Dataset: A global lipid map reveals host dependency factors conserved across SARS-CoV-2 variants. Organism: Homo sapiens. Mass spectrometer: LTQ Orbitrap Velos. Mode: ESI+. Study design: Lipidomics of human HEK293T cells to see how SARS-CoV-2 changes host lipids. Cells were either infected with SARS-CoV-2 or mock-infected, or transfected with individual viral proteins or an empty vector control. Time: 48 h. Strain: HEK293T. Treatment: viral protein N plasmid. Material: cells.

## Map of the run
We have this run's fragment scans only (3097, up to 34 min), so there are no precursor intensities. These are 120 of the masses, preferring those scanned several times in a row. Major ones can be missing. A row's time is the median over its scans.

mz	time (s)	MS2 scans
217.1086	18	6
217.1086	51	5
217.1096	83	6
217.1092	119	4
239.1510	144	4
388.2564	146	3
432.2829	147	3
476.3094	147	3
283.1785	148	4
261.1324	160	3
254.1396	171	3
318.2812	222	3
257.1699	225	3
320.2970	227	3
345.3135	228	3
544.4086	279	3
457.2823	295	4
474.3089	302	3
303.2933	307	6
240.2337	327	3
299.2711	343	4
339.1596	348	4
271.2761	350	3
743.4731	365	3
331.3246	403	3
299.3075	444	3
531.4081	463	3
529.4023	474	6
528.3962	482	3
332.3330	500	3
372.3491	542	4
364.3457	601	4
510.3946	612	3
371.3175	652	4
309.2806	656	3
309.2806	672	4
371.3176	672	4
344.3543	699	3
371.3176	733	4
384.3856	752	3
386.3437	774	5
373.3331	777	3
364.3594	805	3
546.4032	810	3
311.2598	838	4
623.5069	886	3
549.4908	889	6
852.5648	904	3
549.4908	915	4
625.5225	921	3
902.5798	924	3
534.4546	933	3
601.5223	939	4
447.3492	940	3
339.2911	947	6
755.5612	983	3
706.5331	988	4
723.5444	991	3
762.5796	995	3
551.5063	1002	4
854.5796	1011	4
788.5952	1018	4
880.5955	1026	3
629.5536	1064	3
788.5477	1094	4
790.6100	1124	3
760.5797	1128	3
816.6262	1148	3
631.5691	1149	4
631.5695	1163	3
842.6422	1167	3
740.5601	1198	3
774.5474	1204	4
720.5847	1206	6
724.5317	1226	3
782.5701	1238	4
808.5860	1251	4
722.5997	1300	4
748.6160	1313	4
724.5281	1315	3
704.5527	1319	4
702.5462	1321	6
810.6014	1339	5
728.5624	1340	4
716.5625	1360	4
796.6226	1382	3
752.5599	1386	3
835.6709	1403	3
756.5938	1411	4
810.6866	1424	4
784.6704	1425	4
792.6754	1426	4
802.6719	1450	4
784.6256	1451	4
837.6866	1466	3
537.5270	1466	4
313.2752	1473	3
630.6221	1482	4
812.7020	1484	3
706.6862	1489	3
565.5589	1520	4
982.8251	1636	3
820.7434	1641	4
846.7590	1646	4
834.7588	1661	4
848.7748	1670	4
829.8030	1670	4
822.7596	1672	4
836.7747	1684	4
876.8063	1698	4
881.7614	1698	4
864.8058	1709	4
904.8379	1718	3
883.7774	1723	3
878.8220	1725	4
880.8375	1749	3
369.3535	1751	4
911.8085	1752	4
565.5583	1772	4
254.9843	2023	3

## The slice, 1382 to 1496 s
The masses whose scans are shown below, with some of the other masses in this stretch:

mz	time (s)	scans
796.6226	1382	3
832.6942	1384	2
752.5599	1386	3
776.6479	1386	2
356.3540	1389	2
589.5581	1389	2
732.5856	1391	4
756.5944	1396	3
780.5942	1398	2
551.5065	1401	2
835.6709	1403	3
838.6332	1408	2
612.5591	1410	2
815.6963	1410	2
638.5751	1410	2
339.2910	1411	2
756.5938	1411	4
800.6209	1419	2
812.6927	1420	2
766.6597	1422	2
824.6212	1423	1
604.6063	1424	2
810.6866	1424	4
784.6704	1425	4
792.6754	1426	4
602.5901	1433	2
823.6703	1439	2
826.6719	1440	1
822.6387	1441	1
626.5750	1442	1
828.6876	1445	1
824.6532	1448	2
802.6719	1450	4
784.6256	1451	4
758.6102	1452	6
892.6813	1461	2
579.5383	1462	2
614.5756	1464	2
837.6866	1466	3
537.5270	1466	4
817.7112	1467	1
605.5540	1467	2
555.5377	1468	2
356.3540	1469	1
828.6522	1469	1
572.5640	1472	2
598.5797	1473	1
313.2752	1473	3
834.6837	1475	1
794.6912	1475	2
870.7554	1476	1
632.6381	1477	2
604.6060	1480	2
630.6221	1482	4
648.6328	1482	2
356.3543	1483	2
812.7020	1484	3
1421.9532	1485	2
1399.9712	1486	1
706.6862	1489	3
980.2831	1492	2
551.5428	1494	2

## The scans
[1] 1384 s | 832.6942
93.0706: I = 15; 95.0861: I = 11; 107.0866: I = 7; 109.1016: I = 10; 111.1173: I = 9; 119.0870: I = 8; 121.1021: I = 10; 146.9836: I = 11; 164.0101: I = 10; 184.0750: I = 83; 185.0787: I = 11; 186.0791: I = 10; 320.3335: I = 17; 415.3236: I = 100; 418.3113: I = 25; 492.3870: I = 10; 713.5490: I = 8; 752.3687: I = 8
Small ions: 121.1021 C9H13+, 111.1173 C8H15+, 109.1016 C8H13+, 107.0866 C8H11+, 95.0861 C7H11+, 93.0706 C7H9+.

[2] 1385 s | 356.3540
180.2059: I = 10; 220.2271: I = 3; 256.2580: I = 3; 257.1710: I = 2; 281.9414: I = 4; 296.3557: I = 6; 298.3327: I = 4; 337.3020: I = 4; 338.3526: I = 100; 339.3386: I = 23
Ion formula probably C22H46NO2+. Much of the strong signal is not assigned to this ion.

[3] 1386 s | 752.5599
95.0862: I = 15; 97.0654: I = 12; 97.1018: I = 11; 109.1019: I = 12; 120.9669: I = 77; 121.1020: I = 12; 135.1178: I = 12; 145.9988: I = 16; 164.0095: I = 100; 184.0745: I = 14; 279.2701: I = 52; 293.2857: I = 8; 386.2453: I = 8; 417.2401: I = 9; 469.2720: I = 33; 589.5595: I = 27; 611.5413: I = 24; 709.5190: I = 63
Ion formula probably C41H80NNaO7P+. A better scan would help confirm this.
Annotated peaks:
- m/z 95.0862 C7H11+
- m/z 97.0654 C6H9O+
- m/z 97.1018 C7H13+
- m/z 109.1019 C8H13+
- m/z 121.1020 C9H13+
- m/z 135.1178 C10H15+
- m/z 145.9988 C2H6NNaO3P+
- m/z 164.0095 C2H8NNaO4P+
- m/z 279.2701 C19H35O+
- m/z 293.2857 C20H37O+
- m/z 386.2453 C18H38NNaO4P+
- m/z 417.2401 C19H39NaO6P+
- m/z 469.2720 C23H43NaO6P+
- m/z 589.5595 C39H73O3+
- m/z 611.5413 C39H72NaO3+
- m/z 709.5190 C39H75NaO7P+ loss of C2H5N

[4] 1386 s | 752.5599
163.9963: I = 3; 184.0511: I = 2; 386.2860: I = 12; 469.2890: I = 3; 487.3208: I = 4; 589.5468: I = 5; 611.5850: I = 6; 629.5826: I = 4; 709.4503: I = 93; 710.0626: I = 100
Ion formula probably C41H80NNaO7P+. A better scan would help confirm this. Much of the strong signal is not assigned to this ion.

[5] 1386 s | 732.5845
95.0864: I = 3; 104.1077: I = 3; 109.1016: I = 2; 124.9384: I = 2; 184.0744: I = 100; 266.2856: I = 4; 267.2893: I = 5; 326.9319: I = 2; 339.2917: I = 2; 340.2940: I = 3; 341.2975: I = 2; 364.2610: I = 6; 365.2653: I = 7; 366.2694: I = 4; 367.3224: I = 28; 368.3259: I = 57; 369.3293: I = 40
Ion formula probably C41H81NO7P+. What was isolated is the M+2 isotope of that ion.

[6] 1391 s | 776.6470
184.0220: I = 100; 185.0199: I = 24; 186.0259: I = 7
Ion formula probably C44H89NO7P+. What was isolated is the M+2 isotope of that ion.

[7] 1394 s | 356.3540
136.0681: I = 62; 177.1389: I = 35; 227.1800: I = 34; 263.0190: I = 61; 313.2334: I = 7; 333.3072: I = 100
Ion formula probably C22H46NO2+.

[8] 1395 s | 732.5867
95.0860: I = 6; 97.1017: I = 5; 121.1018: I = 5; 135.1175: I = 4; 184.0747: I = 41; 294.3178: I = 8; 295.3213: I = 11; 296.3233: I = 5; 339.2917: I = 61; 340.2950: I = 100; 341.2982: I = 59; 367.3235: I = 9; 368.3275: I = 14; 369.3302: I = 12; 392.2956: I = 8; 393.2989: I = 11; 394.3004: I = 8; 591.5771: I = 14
Small ions: 121.1018 C9H13+, 95.0860 C7H11+.

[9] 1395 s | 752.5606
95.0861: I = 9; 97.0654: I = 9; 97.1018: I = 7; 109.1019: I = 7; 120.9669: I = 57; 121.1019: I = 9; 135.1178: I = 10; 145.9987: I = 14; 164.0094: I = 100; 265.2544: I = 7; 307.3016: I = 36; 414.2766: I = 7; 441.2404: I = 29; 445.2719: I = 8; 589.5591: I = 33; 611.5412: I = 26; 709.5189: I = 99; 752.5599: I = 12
Ion formula probably C41H80NNaO7P+. A better scan would help confirm this.
Annotated peaks:
- m/z 95.0861 C7H11+
- m/z 97.0654 C6H9O+
- m/z 97.1018 C7H13+
- m/z 109.1019 C8H13+
- m/z 121.1019 C9H13+
- m/z 135.1178 C10H15+
- m/z 145.9987 C2H6NNaO3P+
- m/z 164.0094 C2H8NNaO4P+
- m/z 265.2544 C18H33O+
- m/z 307.3016 C21H39O+
- m/z 414.2766 C20H42NNaO4P+
- m/z 441.2404 C21H39NaO6P+
- m/z 445.2719 C21H43NaO6P+
- m/z 589.5591 C39H73O3+
- m/z 611.5412 C39H72NaO3+
- m/z 709.5189 C39H75NaO7P+ loss of C2H5N
- m/z 752.5599 C41H80NNaO7P+ (precursor)

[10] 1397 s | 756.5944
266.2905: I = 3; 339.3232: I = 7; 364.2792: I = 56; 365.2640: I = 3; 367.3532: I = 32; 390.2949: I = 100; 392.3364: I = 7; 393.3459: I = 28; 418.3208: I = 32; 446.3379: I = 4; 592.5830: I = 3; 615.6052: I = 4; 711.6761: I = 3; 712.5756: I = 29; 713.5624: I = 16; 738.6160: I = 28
Ion formula probably C43H83NO7P+. A better scan would help confirm this.

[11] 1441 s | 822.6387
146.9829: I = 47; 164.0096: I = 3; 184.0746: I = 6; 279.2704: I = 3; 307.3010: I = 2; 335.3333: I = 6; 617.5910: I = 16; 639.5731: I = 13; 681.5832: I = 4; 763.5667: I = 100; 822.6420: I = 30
Likely formula C46H90NO7P ([M+Na]+, ion C46H90NNaO7P+).
Annotated peaks:
- m/z 146.9829 C2H5NaO4P+
- m/z 335.3333 C23H43O+
- m/z 617.5910 C41H77O3+
- m/z 763.5667 C43H81NaO7P+ loss of C3H9N
- m/z 822.6420 C46H90NNaO7P+ (precursor)

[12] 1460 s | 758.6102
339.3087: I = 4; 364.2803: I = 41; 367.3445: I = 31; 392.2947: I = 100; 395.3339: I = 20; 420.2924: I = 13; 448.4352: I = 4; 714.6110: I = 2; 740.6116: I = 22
Ion formula probably C43H85NO7P+.
Annotated peaks:
- m/z 392.2947 C20H43NO4P+
- m/z 395.3339 C28H43O+

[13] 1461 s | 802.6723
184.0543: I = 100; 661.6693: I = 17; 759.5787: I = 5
Ion formula probably C46H93NO7P+. A better scan would help confirm this. Much of the strong signal is not assigned to this ion.

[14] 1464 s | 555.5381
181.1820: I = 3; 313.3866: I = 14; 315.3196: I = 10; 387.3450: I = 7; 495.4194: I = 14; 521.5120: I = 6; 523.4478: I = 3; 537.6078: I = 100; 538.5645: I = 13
Ion formula probably C35H71O4+. Another ion of the same compound would help confirm this. Much of the strong signal is not assigned to this ion.

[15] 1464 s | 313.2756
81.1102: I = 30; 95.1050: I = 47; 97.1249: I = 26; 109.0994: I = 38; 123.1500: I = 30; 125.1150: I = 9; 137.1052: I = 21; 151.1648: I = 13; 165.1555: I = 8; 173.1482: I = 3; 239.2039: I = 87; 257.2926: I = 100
The ion is C19H37O3+. A better scan would help confirm this. Much of the strong signal is not assigned to this ion.

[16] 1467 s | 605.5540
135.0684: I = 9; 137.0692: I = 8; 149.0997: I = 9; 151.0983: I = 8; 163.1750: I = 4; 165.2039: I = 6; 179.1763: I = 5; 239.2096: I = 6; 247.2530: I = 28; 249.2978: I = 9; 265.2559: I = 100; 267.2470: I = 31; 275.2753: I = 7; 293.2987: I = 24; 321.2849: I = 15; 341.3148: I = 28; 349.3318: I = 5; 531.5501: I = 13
Ion formula probably C39H73O4+. A better scan would help confirm this. Much of the strong signal is not assigned to this ion.

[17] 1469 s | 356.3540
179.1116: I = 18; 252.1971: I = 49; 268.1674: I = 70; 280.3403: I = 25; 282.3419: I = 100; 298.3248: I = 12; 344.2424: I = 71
Ion formula probably C22H46NO2+. Much of the strong signal is not assigned to this ion.

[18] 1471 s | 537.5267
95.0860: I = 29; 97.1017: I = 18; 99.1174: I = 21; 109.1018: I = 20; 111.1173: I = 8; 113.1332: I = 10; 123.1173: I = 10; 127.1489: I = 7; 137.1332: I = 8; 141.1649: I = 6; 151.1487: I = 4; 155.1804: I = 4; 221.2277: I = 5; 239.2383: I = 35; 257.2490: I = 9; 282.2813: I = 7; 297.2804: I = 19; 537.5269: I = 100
Tentative formulas, best first: C35H69O3+ 0.89. The first would be C35H68O3 as [M+H]+. Assuming C35H69O3+: fragment formulas: 297.2804 C19H37O2+, 257.2490 C16H33O2+, 239.2383 C16H31O+, 221.2277 C16H29+, 155.1804 C11H23+, 151.1487 C11H19+, 141.1649 C10H21+, 137.1332 C10H17+, 127.1489 C9H19+, 123.1173 C9H15+, 113.1332 C8H17+, 111.1173 C8H15+, 109.1018 C8H13+, 99.1174 C7H15+, 97.1017 C7H13+, 95.0860 C7H11+.

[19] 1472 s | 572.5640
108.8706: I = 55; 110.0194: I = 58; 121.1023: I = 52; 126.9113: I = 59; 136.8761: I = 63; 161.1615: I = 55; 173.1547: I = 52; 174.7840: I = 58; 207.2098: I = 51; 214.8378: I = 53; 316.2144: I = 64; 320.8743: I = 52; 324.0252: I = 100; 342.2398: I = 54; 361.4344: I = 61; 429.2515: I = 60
Ion formula probably C35H74NO4+. A better scan would help confirm this.

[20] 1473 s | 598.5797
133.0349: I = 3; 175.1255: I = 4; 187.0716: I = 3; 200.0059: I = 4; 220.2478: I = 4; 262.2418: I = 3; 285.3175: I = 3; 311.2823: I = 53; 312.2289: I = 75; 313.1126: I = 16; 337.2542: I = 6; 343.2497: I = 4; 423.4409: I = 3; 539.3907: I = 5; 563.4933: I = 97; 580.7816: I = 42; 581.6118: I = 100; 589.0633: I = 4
Ion formula probably C37H76NO4+. Much of the strong signal is not assigned to this ion.

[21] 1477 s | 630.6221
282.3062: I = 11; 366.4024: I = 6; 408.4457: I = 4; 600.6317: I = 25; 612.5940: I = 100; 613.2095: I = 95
Ion formula probably C42H80NO2+. A better scan would help confirm this. Much of the strong signal is not assigned to this ion.

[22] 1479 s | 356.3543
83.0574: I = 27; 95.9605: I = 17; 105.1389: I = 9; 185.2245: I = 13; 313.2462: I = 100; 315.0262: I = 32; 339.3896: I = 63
The ion is C22H46NO2+. Much of the strong signal is not assigned to this ion.

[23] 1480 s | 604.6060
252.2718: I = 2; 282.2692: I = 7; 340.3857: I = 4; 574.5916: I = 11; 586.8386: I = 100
The ion is C40H78NO2+. A better scan would help confirm this. Much of the strong signal is not assigned to this ion.

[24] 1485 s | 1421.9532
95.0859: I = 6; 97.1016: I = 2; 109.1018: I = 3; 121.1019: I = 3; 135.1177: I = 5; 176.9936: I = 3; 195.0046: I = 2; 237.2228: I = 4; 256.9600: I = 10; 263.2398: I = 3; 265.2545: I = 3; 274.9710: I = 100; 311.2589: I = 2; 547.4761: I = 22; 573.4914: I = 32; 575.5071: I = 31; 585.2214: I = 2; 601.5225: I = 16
Tentatively the lipid CL 68:5 (C77H140O17P2, [M+Na]+). Another ion of the same compound would help confirm this.
Annotated peaks:
- m/z 95.0859 C7H11+
- m/z 135.1177 C10H15+
- m/z 256.9600 C3H8NaO8P2+
- m/z 274.9710 C3H10NaO9P2+

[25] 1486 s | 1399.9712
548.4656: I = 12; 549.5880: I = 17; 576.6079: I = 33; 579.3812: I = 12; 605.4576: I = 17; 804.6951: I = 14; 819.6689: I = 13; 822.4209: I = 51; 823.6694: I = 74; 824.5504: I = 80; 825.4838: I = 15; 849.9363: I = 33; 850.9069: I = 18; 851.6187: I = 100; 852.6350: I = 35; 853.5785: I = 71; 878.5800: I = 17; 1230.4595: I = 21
Elutes with scan 24, and together they fit one molecule, C77H140O17P2, as [M+Na]+ there and [M+H]+ here. So this ion is probably C77H141O17P2+.

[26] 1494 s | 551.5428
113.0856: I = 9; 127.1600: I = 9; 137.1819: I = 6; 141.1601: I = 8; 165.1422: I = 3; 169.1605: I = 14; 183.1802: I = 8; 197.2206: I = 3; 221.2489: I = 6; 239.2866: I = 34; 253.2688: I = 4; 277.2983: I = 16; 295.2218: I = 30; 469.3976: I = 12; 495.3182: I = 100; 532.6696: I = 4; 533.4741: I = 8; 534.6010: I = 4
Ion formula probably C36H71O3+. Another ion of the same compound would help confirm this.

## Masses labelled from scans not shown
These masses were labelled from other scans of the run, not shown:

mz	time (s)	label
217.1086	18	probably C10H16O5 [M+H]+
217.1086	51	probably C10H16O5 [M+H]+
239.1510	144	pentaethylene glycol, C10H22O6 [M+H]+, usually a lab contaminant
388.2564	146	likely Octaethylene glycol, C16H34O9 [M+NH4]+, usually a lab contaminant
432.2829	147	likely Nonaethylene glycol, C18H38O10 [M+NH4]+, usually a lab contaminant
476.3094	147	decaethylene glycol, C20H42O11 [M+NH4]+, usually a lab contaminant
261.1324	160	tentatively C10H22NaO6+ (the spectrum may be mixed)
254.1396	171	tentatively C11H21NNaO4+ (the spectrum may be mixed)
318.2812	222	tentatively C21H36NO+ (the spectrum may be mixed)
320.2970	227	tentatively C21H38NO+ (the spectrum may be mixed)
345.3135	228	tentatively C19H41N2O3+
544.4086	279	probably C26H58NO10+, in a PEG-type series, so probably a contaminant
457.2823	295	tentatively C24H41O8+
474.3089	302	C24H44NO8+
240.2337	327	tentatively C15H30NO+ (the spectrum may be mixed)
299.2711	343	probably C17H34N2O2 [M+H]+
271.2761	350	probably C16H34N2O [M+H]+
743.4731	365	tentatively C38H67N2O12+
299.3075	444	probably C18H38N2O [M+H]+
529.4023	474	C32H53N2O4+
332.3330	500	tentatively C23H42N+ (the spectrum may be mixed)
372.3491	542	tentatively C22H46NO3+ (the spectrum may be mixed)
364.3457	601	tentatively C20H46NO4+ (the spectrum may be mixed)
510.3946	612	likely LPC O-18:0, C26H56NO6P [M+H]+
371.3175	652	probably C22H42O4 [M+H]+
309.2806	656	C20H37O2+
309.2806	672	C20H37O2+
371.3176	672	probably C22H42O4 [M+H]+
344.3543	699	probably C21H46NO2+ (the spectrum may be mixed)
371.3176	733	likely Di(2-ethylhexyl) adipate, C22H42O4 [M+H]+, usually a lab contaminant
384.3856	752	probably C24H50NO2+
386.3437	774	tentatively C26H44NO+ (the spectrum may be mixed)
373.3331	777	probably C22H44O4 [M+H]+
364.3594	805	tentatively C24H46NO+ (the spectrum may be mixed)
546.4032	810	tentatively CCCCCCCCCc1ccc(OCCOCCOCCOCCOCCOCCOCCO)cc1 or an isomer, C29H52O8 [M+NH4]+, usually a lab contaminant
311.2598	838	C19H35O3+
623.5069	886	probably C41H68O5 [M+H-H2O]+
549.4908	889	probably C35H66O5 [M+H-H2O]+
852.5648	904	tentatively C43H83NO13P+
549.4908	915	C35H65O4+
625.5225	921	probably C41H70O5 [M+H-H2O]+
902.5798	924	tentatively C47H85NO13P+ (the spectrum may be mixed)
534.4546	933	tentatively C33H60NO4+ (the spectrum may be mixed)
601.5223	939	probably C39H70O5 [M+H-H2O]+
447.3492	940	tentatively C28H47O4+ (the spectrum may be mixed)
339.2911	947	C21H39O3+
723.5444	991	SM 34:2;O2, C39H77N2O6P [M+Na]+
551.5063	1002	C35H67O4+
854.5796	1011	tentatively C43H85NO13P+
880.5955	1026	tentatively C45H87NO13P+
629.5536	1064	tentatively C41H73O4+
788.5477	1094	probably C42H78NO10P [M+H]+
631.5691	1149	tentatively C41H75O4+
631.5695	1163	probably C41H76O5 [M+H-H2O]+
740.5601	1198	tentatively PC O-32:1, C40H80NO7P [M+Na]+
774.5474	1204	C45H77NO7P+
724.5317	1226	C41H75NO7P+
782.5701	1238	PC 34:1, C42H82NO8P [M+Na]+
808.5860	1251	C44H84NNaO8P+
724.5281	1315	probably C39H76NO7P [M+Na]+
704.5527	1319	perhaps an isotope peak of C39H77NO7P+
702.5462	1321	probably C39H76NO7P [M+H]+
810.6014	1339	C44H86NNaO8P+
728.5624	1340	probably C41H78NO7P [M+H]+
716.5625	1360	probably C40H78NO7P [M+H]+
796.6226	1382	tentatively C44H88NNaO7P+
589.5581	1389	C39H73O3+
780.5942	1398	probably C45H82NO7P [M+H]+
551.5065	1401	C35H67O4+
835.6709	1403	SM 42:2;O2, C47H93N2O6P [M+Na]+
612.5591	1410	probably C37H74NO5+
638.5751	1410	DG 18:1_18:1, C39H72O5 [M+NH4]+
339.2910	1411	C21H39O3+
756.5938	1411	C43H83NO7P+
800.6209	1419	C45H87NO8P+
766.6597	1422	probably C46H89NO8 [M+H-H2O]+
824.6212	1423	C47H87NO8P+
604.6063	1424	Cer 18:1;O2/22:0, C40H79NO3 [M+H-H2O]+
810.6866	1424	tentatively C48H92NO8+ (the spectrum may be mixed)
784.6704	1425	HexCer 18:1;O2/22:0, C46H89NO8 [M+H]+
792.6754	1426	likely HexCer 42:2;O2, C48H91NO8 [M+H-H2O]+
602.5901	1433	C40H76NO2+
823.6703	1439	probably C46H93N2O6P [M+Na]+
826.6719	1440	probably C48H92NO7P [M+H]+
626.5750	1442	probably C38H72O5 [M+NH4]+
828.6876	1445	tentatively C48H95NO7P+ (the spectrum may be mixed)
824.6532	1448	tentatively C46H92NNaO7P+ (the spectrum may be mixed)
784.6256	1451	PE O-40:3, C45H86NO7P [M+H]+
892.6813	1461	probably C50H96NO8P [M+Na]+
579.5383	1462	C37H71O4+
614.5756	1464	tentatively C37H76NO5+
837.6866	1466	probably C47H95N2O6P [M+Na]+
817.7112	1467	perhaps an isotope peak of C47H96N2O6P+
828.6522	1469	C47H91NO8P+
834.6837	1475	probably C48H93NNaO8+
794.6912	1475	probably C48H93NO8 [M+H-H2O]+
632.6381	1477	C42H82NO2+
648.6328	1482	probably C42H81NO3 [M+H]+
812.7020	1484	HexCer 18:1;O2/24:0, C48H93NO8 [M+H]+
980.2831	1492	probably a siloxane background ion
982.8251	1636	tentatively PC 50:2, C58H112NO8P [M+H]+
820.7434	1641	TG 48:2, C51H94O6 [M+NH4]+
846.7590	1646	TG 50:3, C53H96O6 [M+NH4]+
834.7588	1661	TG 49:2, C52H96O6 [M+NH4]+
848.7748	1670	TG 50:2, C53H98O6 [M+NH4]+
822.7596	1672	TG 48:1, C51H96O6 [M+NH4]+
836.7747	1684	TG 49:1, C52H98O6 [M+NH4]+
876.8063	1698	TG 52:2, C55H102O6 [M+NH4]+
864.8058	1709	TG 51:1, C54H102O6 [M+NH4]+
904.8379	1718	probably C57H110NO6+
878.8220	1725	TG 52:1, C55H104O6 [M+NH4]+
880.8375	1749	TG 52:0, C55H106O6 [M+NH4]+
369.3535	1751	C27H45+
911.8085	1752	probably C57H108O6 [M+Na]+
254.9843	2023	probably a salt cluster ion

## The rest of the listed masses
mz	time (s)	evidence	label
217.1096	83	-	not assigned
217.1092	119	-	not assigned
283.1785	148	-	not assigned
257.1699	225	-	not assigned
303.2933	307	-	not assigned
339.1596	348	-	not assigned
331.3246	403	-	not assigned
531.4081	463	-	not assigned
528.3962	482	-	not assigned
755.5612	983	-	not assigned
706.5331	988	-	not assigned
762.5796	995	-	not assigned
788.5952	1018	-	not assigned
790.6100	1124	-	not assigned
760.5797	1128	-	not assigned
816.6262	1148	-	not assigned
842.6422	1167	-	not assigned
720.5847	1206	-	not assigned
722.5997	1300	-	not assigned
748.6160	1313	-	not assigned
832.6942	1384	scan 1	not assigned
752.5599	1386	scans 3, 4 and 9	tentatively C41H80NNaO7P+
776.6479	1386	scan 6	perhaps an isotope peak of C44H89NO7P+
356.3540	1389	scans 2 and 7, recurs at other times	tentatively C22H46NO2+ (the spectrum may be mixed) (perhaps background, or a peak's tail)
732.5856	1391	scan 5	perhaps an isotope peak of C41H81NO7P+
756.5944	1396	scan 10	tentatively C43H83NO7P+
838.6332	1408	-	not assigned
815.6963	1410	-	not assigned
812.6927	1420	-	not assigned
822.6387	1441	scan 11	probably C46H90NO7P [M+Na]+
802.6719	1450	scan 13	tentatively C46H93NO7P+ (the spectrum may be mixed)
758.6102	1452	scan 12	tentatively C43H85NO7P+
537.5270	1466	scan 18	not assigned
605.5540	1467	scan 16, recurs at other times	tentatively C39H73O4+ (the spectrum may be mixed) (perhaps background, or a peak's tail)
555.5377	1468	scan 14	tentatively C35H71O4+ (the spectrum may be mixed)
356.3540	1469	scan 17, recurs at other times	tentatively C22H46NO2+ (the spectrum may be mixed) (perhaps background, or a peak's tail)
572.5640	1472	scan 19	tentatively C35H74NO4+
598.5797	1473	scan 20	tentatively C37H76NO4+ (the spectrum may be mixed)
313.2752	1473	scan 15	probably C19H37O3+ (the spectrum may be mixed)
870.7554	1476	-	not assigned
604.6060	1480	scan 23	probably C40H78NO2+ (the spectrum may be mixed)
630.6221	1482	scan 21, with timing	probably [M+H-H2O]+ of the molecule that gives 648.6328 (C42H81NO3)
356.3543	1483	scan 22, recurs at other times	probably C22H46NO2+ (the spectrum may be mixed) (perhaps background, or a peak's tail)
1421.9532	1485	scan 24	tentatively CL 68:5, C77H140O17P2 [M+Na]+
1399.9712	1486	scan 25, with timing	probably [M+H]+ of the molecule that gives 1421.9532 (tentatively CL 68:5)
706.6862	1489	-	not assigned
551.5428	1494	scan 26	tentatively C36H71O3+
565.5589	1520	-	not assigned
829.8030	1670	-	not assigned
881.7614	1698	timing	probably [M+Na]+ of the molecule that gives 876.8063 (TG 52:2)
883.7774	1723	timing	probably [M+Na]+ of the molecule that gives 878.8220 (TG 52:1)
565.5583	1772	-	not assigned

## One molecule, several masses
- At 1482 s, 2 masses probably come from one molecule, C42H81NO3: 648.6328 [M+H]+ and 630.6221 [M+H-H2O]+.
- At 1485 s, 2 masses probably come from one molecule, tentatively CL 68:5 (C77H140O17P2): 1421.9532 [M+Na]+ and 1399.9712 [M+H]+.
- At 1698 s, 2 masses probably come from one molecule, TG 52:2 (C55H102O6): 876.8063 [M+NH4]+ and 881.7614 [M+Na]+.
- At 1725 s, 2 masses probably come from one molecule, TG 52:1 (C55H104O6): 878.8220 [M+NH4]+ and 883.7774 [M+Na]+.